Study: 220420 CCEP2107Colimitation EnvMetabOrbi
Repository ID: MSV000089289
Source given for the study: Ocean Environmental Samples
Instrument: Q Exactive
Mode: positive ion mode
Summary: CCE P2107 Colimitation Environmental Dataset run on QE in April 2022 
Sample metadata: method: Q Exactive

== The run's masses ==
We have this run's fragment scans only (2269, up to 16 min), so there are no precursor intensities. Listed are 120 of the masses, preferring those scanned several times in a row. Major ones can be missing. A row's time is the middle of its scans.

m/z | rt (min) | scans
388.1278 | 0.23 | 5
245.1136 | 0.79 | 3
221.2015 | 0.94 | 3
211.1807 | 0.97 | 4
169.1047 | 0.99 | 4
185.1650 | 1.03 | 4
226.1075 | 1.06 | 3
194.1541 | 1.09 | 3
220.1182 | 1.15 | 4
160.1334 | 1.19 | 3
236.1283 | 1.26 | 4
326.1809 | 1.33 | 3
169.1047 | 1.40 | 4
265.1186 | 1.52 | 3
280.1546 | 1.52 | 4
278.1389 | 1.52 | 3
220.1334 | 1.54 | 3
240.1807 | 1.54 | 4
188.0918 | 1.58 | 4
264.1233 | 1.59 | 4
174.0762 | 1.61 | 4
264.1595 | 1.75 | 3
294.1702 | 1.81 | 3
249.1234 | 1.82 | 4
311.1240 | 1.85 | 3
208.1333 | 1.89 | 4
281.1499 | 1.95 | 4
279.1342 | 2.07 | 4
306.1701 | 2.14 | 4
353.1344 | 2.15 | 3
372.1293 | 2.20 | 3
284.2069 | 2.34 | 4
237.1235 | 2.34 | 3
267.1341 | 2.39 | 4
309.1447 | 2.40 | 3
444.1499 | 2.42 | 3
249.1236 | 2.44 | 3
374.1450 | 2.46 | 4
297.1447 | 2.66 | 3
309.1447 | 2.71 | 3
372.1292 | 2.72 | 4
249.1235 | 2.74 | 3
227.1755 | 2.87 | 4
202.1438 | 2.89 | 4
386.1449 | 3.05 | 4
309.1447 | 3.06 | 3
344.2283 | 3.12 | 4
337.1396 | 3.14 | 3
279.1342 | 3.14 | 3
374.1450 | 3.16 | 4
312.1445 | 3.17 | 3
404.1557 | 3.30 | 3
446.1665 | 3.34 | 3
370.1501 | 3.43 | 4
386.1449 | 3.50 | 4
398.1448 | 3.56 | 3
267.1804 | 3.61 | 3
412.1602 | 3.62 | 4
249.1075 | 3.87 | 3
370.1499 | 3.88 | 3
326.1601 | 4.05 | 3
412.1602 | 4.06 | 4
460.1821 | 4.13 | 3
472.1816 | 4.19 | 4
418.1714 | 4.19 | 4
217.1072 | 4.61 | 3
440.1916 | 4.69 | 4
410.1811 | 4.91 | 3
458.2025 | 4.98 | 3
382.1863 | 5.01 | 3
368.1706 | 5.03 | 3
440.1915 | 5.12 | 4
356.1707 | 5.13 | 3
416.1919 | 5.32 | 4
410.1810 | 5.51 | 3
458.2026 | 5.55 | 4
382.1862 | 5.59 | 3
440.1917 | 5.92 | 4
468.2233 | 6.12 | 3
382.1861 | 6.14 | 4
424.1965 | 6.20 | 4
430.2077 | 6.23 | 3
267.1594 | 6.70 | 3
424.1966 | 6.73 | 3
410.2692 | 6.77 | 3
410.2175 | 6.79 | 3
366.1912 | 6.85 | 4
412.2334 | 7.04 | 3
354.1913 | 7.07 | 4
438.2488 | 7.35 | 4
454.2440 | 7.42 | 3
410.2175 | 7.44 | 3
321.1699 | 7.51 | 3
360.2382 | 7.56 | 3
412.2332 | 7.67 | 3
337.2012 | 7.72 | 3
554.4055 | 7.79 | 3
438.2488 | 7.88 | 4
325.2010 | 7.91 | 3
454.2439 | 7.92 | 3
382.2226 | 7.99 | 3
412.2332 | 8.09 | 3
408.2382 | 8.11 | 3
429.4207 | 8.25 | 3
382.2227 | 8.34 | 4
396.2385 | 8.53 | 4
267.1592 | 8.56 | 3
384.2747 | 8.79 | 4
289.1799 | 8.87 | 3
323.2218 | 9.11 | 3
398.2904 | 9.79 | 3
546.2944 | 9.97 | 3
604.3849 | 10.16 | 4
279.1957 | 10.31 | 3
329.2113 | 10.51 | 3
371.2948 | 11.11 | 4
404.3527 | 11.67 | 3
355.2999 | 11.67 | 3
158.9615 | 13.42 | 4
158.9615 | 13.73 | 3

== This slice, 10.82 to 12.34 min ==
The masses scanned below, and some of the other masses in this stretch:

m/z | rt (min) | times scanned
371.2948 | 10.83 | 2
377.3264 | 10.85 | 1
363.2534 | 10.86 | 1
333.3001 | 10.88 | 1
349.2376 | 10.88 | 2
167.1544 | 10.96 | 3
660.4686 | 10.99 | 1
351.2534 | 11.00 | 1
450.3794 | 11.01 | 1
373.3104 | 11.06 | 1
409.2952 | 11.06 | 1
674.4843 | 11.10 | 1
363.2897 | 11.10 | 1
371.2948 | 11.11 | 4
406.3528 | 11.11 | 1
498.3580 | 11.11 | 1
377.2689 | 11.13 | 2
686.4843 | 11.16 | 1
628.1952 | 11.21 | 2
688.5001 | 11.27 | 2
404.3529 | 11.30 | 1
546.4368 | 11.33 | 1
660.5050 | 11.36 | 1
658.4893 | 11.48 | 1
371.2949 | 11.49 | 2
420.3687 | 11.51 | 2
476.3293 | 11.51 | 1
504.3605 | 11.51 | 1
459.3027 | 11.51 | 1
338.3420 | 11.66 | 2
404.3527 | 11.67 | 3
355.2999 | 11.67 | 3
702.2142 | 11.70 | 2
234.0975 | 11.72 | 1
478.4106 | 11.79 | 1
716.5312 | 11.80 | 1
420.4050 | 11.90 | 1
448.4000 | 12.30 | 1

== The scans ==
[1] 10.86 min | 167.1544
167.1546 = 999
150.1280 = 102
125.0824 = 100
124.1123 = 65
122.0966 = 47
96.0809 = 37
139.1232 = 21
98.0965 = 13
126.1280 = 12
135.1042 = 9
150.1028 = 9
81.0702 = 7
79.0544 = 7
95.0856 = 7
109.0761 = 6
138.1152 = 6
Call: Composition C10H19N2+; not identified further. (p = 0.99).
Peak assignments: 79.0544: C6H7+ (C4H12N2 lost) | 81.0702: C6H9+ (C4H10N2 lost) | 95.0856: C7H11+ (C3H8N2 lost) | 96.0809: C6H10N+ (C4H9N lost) | 98.0965: C6H12N+ (C4H7N lost) | 109.0761: C6H9N2+ (C4H10 lost) | 122.0966: C8H12N+ (C2H7N lost) | 124.1123: C8H14N+ (C2H5N lost) | 126.1280: C8H16N+ (C2H3N lost) | 139.1232: C8H15N2+ (C2H4 lost) | 150.1280: C10H16N+ (NH3 lost) | 167.1546: C10H19N2+ precursor

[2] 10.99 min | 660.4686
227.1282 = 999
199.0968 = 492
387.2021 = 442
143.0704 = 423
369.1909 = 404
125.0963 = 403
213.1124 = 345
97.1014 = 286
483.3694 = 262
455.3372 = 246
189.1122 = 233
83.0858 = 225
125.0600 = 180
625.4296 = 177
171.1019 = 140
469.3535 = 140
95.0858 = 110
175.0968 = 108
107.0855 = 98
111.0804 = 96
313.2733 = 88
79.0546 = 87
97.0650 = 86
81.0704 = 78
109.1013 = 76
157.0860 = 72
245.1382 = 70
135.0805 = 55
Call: Ion formula probably C35H66NO10+.
Peak assignments: 79.0546: C6H7+ | 81.0704: C6H9+ | 83.0858: C6H11+ | 95.0858: C7H11+ | 97.0650: C6H9O+ | 97.1014: C7H13+ | 107.0855: C8H11+ | 109.1013: C8H13+ | 111.0804: C7H11O+ | 125.0600: C7H9O2+ | 125.0963: C8H13O+ | 135.0805: C9H11O+ | 143.0704: C7H11O3+ | 157.0860: C8H13O3+ | 171.1019: C9H15O3+ | 175.0968: C8H15O4+ | 189.1122: C9H17O4+ | 199.0968: C10H15O4+ | 213.1124: C11H17O4+ | 227.1282: C12H19O4+ | 245.1382: C12H21O5+ | 313.2733: C19H37O3+ | 387.2021: C19H31O8+ | 455.3372: C26H47O6+ | 469.3535: C27H49O6+ (C8H17NO4 lost) | 483.3694: C28H51O6+ (C7H15NO4 lost)

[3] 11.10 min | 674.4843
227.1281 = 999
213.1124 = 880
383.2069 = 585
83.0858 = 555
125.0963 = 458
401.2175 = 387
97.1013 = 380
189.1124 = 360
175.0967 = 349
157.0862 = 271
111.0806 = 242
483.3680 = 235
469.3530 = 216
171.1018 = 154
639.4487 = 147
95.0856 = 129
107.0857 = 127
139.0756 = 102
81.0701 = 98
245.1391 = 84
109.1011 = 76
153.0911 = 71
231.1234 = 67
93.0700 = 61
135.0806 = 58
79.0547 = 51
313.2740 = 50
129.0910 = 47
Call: Ion formula probably C36H68NO10+.
Peak assignments: 79.0547: C6H7+ | 81.0701: C6H9+ | 83.0858: C6H11+ | 93.0700: C7H9+ | 95.0856: C7H11+ | 97.1013: C7H13+ | 107.0857: C8H11+ | 109.1011: C8H13+ | 111.0806: C7H11O+ | 125.0963: C8H13O+ | 129.0910: C7H13O2+ | 135.0806: C9H11O+ | 139.0756: C8H11O2+ | 153.0911: C9H13O2+ | 157.0862: C8H13O3+ | 171.1018: C9H15O3+ | 175.0967: C8H15O4+ | 189.1124: C9H17O4+ | 213.1124: C11H17O4+ | 227.1281: C12H19O4+ | 231.1234: C11H19O5+ | 245.1391: C12H21O5+ | 313.2740: C19H37O3+ | 401.2175: C20H33O8+ | 469.3530: C27H49O6+ | 483.3680: C28H51O6+ (C8H17NO4 lost) | 639.4487: C36H63O9+ (H2O + NH3 lost)

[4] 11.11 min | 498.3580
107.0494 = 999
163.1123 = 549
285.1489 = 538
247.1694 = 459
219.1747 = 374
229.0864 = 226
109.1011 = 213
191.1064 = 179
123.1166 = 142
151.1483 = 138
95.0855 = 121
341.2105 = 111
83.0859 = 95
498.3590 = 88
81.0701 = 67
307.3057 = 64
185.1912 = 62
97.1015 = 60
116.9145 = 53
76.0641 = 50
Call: Composition C31H48NO4+; not identified further. (p = 0.98).
Peak assignments: 81.0701: C6H9+ | 83.0859: C6H11+ | 95.0855: C7H11+ | 97.1015: C7H13+ | 107.0494: C7H7O+ | 109.1011: C8H13+ | 123.1166: C9H15+ | 151.1483: C11H19+ | 163.1123: C11H15O+ | 185.1912: C12H25O+ | 191.1064: C12H15O2+ | 219.1747: C15H23O+ | 229.0864: C14H13O3+ | 247.1694: C16H23O2+ | 285.1489: C18H21O3+ | 341.2105: C22H29O3+ (C9H19NO lost) | 498.3590: C31H48NO4+ precursor

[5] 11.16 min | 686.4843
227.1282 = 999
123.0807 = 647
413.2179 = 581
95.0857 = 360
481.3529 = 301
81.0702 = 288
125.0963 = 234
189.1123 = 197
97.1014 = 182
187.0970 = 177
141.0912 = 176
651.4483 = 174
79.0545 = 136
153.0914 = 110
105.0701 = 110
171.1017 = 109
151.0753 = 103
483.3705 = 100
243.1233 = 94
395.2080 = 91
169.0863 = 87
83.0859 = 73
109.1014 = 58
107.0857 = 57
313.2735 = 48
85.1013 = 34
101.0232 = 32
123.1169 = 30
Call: Ion formula probably C37H68NO10+.
Peak assignments: 79.0545: C6H7+ | 81.0702: C6H9+ | 83.0859: C6H11+ | 95.0857: C7H11+ | 97.1014: C7H13+ | 105.0701: C8H9+ | 107.0857: C8H11+ | 109.1014: C8H13+ | 123.0807: C8H11O+ | 125.0963: C8H13O+ | 141.0912: C8H13O2+ | 151.0753: C9H11O2+ | 153.0914: C9H13O2+ | 169.0863: C9H13O3+ | 171.1017: C9H15O3+ | 187.0970: C9H15O4+ | 189.1123: C9H17O4+ | 227.1282: C12H19O4+ | 243.1233: C12H19O5+ | 313.2735: C19H37O3+ | 413.2179: C21H33O8+ | 481.3529: C28H49O6+ | 651.4483: C37H63O9+ (H2O + NH3 lost)

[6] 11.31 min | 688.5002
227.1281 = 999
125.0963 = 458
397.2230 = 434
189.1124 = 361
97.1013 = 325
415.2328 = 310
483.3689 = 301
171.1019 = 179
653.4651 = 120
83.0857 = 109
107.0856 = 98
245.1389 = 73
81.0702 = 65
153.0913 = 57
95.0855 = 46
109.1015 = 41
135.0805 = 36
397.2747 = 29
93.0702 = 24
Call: Ion formula probably C37H70NO10+.
Peak assignments: 81.0702: C6H9+ | 83.0857: C6H11+ | 95.0855: C7H11+ | 97.1013: C7H13+ | 107.0856: C8H11+ | 109.1015: C8H13+ | 125.0963: C8H13O+ | 153.0913: C9H13O2+ | 171.1019: C9H15O3+ | 189.1124: C9H17O4+ | 227.1281: C12H19O4+ | 245.1389: C12H21O5+ | 415.2328: C21H35O8+ | 483.3689: C28H51O6+ | 653.4651: C37H65O9+ (H2O + NH3 lost)

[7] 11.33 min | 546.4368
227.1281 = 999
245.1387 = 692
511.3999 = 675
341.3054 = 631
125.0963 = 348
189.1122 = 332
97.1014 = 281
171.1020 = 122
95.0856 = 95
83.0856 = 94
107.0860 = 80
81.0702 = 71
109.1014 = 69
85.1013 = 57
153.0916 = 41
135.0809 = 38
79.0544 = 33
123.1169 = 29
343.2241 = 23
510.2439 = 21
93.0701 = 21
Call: Ion formula probably C30H60NO7+.
Peak assignments: 81.0702: C6H9+ | 83.0856: C6H11+ | 85.1013: C6H13+ | 95.0856: C7H11+ | 97.1014: C7H13+ | 107.0860: C8H11+ | 109.1014: C8H13+ | 125.0963: C8H13O+ | 153.0916: C9H13O2+ | 171.1020: C9H15O3+ | 189.1122: C9H17O4+ | 227.1281: C12H19O4+ | 245.1387: C12H21O5+ | 341.3054: C21H41O3+ | 511.3999: C30H55O6+ (H2O + NH3 lost)

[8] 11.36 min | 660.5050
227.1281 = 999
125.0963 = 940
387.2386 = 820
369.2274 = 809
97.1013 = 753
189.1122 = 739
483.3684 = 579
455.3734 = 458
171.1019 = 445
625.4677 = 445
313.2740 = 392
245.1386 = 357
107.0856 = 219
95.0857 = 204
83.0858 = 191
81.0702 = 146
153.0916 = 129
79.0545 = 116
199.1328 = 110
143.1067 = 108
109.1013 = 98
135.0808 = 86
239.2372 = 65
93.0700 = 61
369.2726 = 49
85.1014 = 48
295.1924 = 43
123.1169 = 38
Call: Ion formula probably C36H70NO9+.
Peak assignments: 79.0545: C6H7+ | 81.0702: C6H9+ | 83.0858: C6H11+ | 85.1014: C6H13+ | 93.0700: C7H9+ | 95.0857: C7H11+ | 97.1013: C7H13+ | 107.0856: C8H11+ | 109.1013: C8H13+ | 125.0963: C8H13O+ | 135.0808: C9H11O+ | 143.1067: C8H15O2+ | 153.0916: C9H13O2+ | 171.1019: C9H15O3+ | 189.1122: C9H17O4+ | 199.1328: C11H19O3+ | 227.1281: C12H19O4+ | 239.2372: C16H31O+ | 245.1386: C12H21O5+ | 313.2740: C19H37O3+ | 387.2386: C20H35O7+ | 455.3734: C27H51O5+ | 483.3684: C28H51O6+ (C8H19NO3 lost) | 625.4677: C36H65O8+ (H2O + NH3 lost)

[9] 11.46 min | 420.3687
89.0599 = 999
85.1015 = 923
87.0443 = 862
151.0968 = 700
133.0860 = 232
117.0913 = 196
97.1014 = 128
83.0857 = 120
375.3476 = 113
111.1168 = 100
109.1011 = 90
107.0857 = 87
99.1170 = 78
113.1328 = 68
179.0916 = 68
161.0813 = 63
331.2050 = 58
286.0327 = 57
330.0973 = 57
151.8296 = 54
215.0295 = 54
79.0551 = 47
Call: Ion formula probably C23H50NO5+. (p = 0.68).
Peak assignments: 79.0551: C6H7+ | 83.0857: C6H11+ | 85.1015: C6H13+ | 87.0443: C4H7O2+ | 97.1014: C7H13+ | 99.1170: C7H15+ | 107.0857: C8H11+ | 109.1011: C8H13+ | 111.1168: C8H15+ | 113.1328: C8H17+ | 117.0913: C6H13O2+ | 151.0968: C6H15O4+ | 161.0813: C7H13O4+ | 179.0916: C7H15O5+ | 375.3476: C22H47O4+ (CH3NO lost)
Candidates for C23H46O5 [M+NH4]+, with the chance of each: 0.11 2-[2-(2-pentadecoxyethoxy)ethoxy]ethyl acetate, CCCCCCCCCCCCCCCOCCOCCOCCOC(C)=O | 0.89 something else

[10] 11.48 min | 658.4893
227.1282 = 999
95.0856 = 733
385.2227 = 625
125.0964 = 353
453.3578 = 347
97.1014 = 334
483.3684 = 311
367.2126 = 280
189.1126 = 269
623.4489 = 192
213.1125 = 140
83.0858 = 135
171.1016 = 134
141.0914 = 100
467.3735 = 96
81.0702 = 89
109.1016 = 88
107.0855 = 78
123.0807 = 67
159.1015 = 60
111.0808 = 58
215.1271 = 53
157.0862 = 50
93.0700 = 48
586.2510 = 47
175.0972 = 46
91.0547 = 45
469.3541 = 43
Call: Ion formula probably C36H68NO9+.
Peak assignments: 81.0702: C6H9+ | 83.0858: C6H11+ | 91.0547: C7H7+ | 93.0700: C7H9+ | 95.0856: C7H11+ | 97.1014: C7H13+ | 107.0855: C8H11+ | 109.1016: C8H13+ | 111.0808: C7H11O+ | 123.0807: C8H11O+ | 125.0964: C8H13O+ | 141.0914: C8H13O2+ | 157.0862: C8H13O3+ | 159.1015: C8H15O3+ | 171.1016: C9H15O3+ | 175.0972: C8H15O4+ | 189.1126: C9H17O4+ | 213.1125: C11H17O4+ | 215.1271: C11H19O4+ | 227.1282: C12H19O4+ | 385.2227: C20H33O7+ | 453.3578: C27H49O5+ | 467.3735: C28H51O5+ (C8H17NO4 lost) | 469.3541: C27H49O6+ (C9H19NO3 lost) | 483.3684: C28H51O6+ (C8H17NO3 lost)

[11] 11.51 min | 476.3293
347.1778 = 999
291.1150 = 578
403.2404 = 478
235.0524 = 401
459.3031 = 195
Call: [M+NH4]+ of C28H43O3P; best candidate, uncertain: bis(2,4-ditert-butylphenyl) hydrogen phosphite, CC(C)(C)c1ccc(OP(O)Oc2ccc(C(C)(C)C)cc2C(C)(C)C)c(C(C)(C)C)c1. (p = 0.57).
Peak assignments: 235.0524: C12H12O3P+ | 291.1150: C16H20O3P+ (C12H27N lost) | 347.1778: C20H28O3P+ (C8H19N lost) | 403.2404: C24H36O3P+ (C4H11N lost) | 459.3031: C28H44O3P+ (NH3 lost)
Candidates for C28H43O3P [M+NH4]+, with the chance of each: 0.57 bis(2,4-ditert-butylphenyl) hydrogen phosphite, CC(C)(C)c1ccc(OP(O)Oc2ccc(C(C)(C)C)cc2C(C)(C)C)c(C(C)(C)C)c1 | 0.43 something else

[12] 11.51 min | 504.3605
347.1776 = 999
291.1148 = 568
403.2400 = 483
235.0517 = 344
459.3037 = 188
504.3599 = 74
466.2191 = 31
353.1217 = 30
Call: Losses from the precursor: C2H7N to 459.3037. Ranked ion formulas (unconfirmed): C30H51NO3P+, score 0.26.

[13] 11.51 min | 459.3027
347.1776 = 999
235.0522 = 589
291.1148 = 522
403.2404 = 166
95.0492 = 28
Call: Elutes with scan 11, and the two masses fit one molecule, C28H43O3P, as [M+NH4]+ there and [M+H]+ here. The ion is then C28H44O3P+.
Peak assignments: 235.0522: C12H12O3P+ | 291.1148: C16H20O3P+ (C12H24 lost) | 347.1776: C20H28O3P+ (C8H16 lost) | 403.2404: C24H36O3P+ (C4H8 lost)
Candidates for C28H43O3P [M+H]+, with the chance of each: 0.49 bis(2,4-ditert-butylphenyl) hydrogen phosphite, CC(C)(C)c1ccc(OP(O)Oc2ccc(C(C)(C)C)cc2C(C)(C)C)c(C(C)(C)C)c1 | 0.03 bis(3,5-ditert-butylphenyl) hydrogen phosphite, CC(C)(C)c1cc(OP(O)Oc2cc(C(C)(C)C)cc(C(C)(C)C)c2)cc(C(C)(C)C)c1 | 0.03 bis(3,4-ditert-butylphenyl) hydrogen phosphite, CC(C)(C)c1ccc(OP(O)Oc2ccc(C(C)(C)C)c(C(C)(C)C)c2)cc1C(C)(C)C | 0.45 something else

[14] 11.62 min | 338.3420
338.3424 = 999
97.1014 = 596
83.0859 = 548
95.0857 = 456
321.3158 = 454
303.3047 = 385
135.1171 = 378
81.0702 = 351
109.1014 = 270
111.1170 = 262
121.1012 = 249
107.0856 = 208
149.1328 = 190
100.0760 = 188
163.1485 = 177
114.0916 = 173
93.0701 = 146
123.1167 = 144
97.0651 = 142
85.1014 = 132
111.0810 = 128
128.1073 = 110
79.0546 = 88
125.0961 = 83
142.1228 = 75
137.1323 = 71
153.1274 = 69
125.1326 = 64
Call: Composition C22H44NO+; not identified further. (p = 1.00). Likely class: Fatty Acyls.
Peak assignments: 79.0546: C6H7+ | 81.0702: C6H9+ | 83.0859: C6H11+ | 85.1014: C6H13+ | 93.0701: C7H9+ | 95.0857: C7H11+ | 97.0651: C6H9O+ | 97.1014: C7H13+ | 100.0760: C5H10NO+ | 107.0856: C8H11+ | 109.1014: C8H13+ | 111.0810: C7H11O+ | 111.1170: C8H15+ | 114.0916: C6H12NO+ | 121.1012: C9H13+ | 123.1167: C9H15+ | 125.0961: C8H13O+ | 125.1326: C9H17+ | 128.1073: C7H14NO+ | 135.1171: C10H15+ | 137.1323: C10H17+ | 142.1228: C8H16NO+ (C14H28 lost) | 149.1328: C11H17+ | 153.1274: C10H17O+ (C12H27N lost) | 163.1485: C12H19+ | 303.3047: C22H39+ (H2O + NH3 lost) | 321.3158: C22H41O+ (NH3 lost) | 338.3424: C22H44NO+ precursor

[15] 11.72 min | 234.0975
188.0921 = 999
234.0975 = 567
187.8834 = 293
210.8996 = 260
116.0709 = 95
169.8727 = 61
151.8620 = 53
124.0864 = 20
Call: Ion C9H16NO6+, likely [M+H]+ of C9H15NO6; structure open. (p = 0.96). Likely class: Carboxylic acids and derivatives.
Peak assignments: 116.0709: C5H10NO2+ (C4H6O4 lost) | 188.0921: C8H14NO4+ (CH2O2 lost) | 234.0975: C9H16NO6+ precursor
Candidates for C9H15NO6 [M+H]+, with the chance of each: 0.11 2-[bis(1-carboxyethyl)amino]propanoic acid, CC(C(=O)O)N(C(C)C(=O)O)C(C)C(=O)O | 0.08 2-[[(1S)-1-carboxyethyl]amino]hexanedioic acid, CC(NC(CCCC(=O)O)C(=O)O)C(=O)O | 0.81 something else

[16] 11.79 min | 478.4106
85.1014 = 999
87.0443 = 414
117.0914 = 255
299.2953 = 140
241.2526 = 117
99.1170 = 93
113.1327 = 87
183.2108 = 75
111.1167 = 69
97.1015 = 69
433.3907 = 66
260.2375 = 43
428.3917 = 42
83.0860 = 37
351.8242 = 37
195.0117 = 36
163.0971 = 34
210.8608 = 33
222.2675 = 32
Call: Formula C26H52O6 ([M+NH4]+), rings plus double bonds: 1. No structure assigned.
Peak assignments: 85.1014: C6H13+ | 87.0443: C4H7O2+ | 97.1015: C7H13+ | 99.1170: C7H15+ | 111.1167: C8H15+ | 113.1327: C8H17+ | 117.0914: C6H13O2+ | 183.2108: C13H27+ | 241.2526: C16H33O+ | 260.2375: C18H30N+ | 299.2953: C19H39O2+ (C7H17NO4 lost) | 433.3907: C25H53O5+ (CH3NO lost)

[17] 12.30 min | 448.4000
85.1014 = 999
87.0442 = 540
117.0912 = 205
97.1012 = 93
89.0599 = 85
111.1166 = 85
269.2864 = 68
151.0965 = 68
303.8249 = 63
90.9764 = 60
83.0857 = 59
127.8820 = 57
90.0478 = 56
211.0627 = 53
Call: Formula only (level 4): C25H50O5, [M+NH4]+.
Peak assignments: 83.0857: C6H11+ | 85.1014: C6H13+ | 87.0442: C4H7O2+ | 97.1012: C7H13+ | 111.1166: C8H15+ | 117.0912: C6H13O2+ | 151.0965: C6H15O4+

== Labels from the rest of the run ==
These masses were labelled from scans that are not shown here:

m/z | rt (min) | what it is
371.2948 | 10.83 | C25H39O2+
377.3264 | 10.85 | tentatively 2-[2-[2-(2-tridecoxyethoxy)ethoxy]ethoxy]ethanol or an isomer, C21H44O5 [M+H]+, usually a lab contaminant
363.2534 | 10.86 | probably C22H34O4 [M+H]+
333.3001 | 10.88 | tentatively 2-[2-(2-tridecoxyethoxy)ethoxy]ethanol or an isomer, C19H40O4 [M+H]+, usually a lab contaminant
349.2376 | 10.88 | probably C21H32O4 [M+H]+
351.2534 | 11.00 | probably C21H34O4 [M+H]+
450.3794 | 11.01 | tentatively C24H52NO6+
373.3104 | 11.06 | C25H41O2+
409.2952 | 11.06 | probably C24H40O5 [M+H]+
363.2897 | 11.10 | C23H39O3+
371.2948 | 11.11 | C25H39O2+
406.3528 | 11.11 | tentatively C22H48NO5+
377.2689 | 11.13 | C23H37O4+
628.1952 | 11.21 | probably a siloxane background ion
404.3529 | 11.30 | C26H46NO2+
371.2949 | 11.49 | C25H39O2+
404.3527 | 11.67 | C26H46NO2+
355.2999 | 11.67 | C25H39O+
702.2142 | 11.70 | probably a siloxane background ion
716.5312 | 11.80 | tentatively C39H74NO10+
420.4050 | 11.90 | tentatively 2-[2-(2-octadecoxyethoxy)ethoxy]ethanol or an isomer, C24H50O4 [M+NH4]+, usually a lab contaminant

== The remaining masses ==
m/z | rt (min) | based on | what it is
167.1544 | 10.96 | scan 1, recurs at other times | C10H19N2+ (perhaps background, or a peak's tail)
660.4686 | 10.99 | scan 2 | tentatively C35H66NO10+
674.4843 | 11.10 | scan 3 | tentatively C36H68NO10+
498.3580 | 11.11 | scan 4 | C31H48NO4+
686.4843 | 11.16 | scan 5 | tentatively C37H68NO10+
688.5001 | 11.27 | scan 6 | tentatively C37H70NO10+
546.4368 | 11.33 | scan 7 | tentatively C30H60NO7+
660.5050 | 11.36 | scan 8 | tentatively C36H70NO9+
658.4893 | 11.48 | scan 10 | tentatively C36H68NO9+
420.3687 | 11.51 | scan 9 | tentatively C23H50NO5+
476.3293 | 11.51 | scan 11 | tentatively bis(2,4-ditert-butylphenyl) hydrogen phosphite, C28H43O3P [M+NH4]+, usually a lab contaminant
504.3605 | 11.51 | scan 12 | unlabelled
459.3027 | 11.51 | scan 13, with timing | probably [M+H]+ of the molecule that gives 476.3293 (C28H43O3P), usually a lab contaminant
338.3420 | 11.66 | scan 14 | C22H44NO+
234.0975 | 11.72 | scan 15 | probably C9H15NO6 [M+H]+
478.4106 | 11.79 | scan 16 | probably C26H52O6 [M+NH4]+
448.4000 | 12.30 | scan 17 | probably C25H50O5 [M+NH4]+

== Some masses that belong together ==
- At 11.51 min, 2 masses probably come from one molecule, tentatively bis(2,4-ditert-butylphenyl) hydrogen phosphite (C28H43O3P), usually a lab contaminant: 476.3293 [M+NH4]+ and 459.3027 [M+H]+.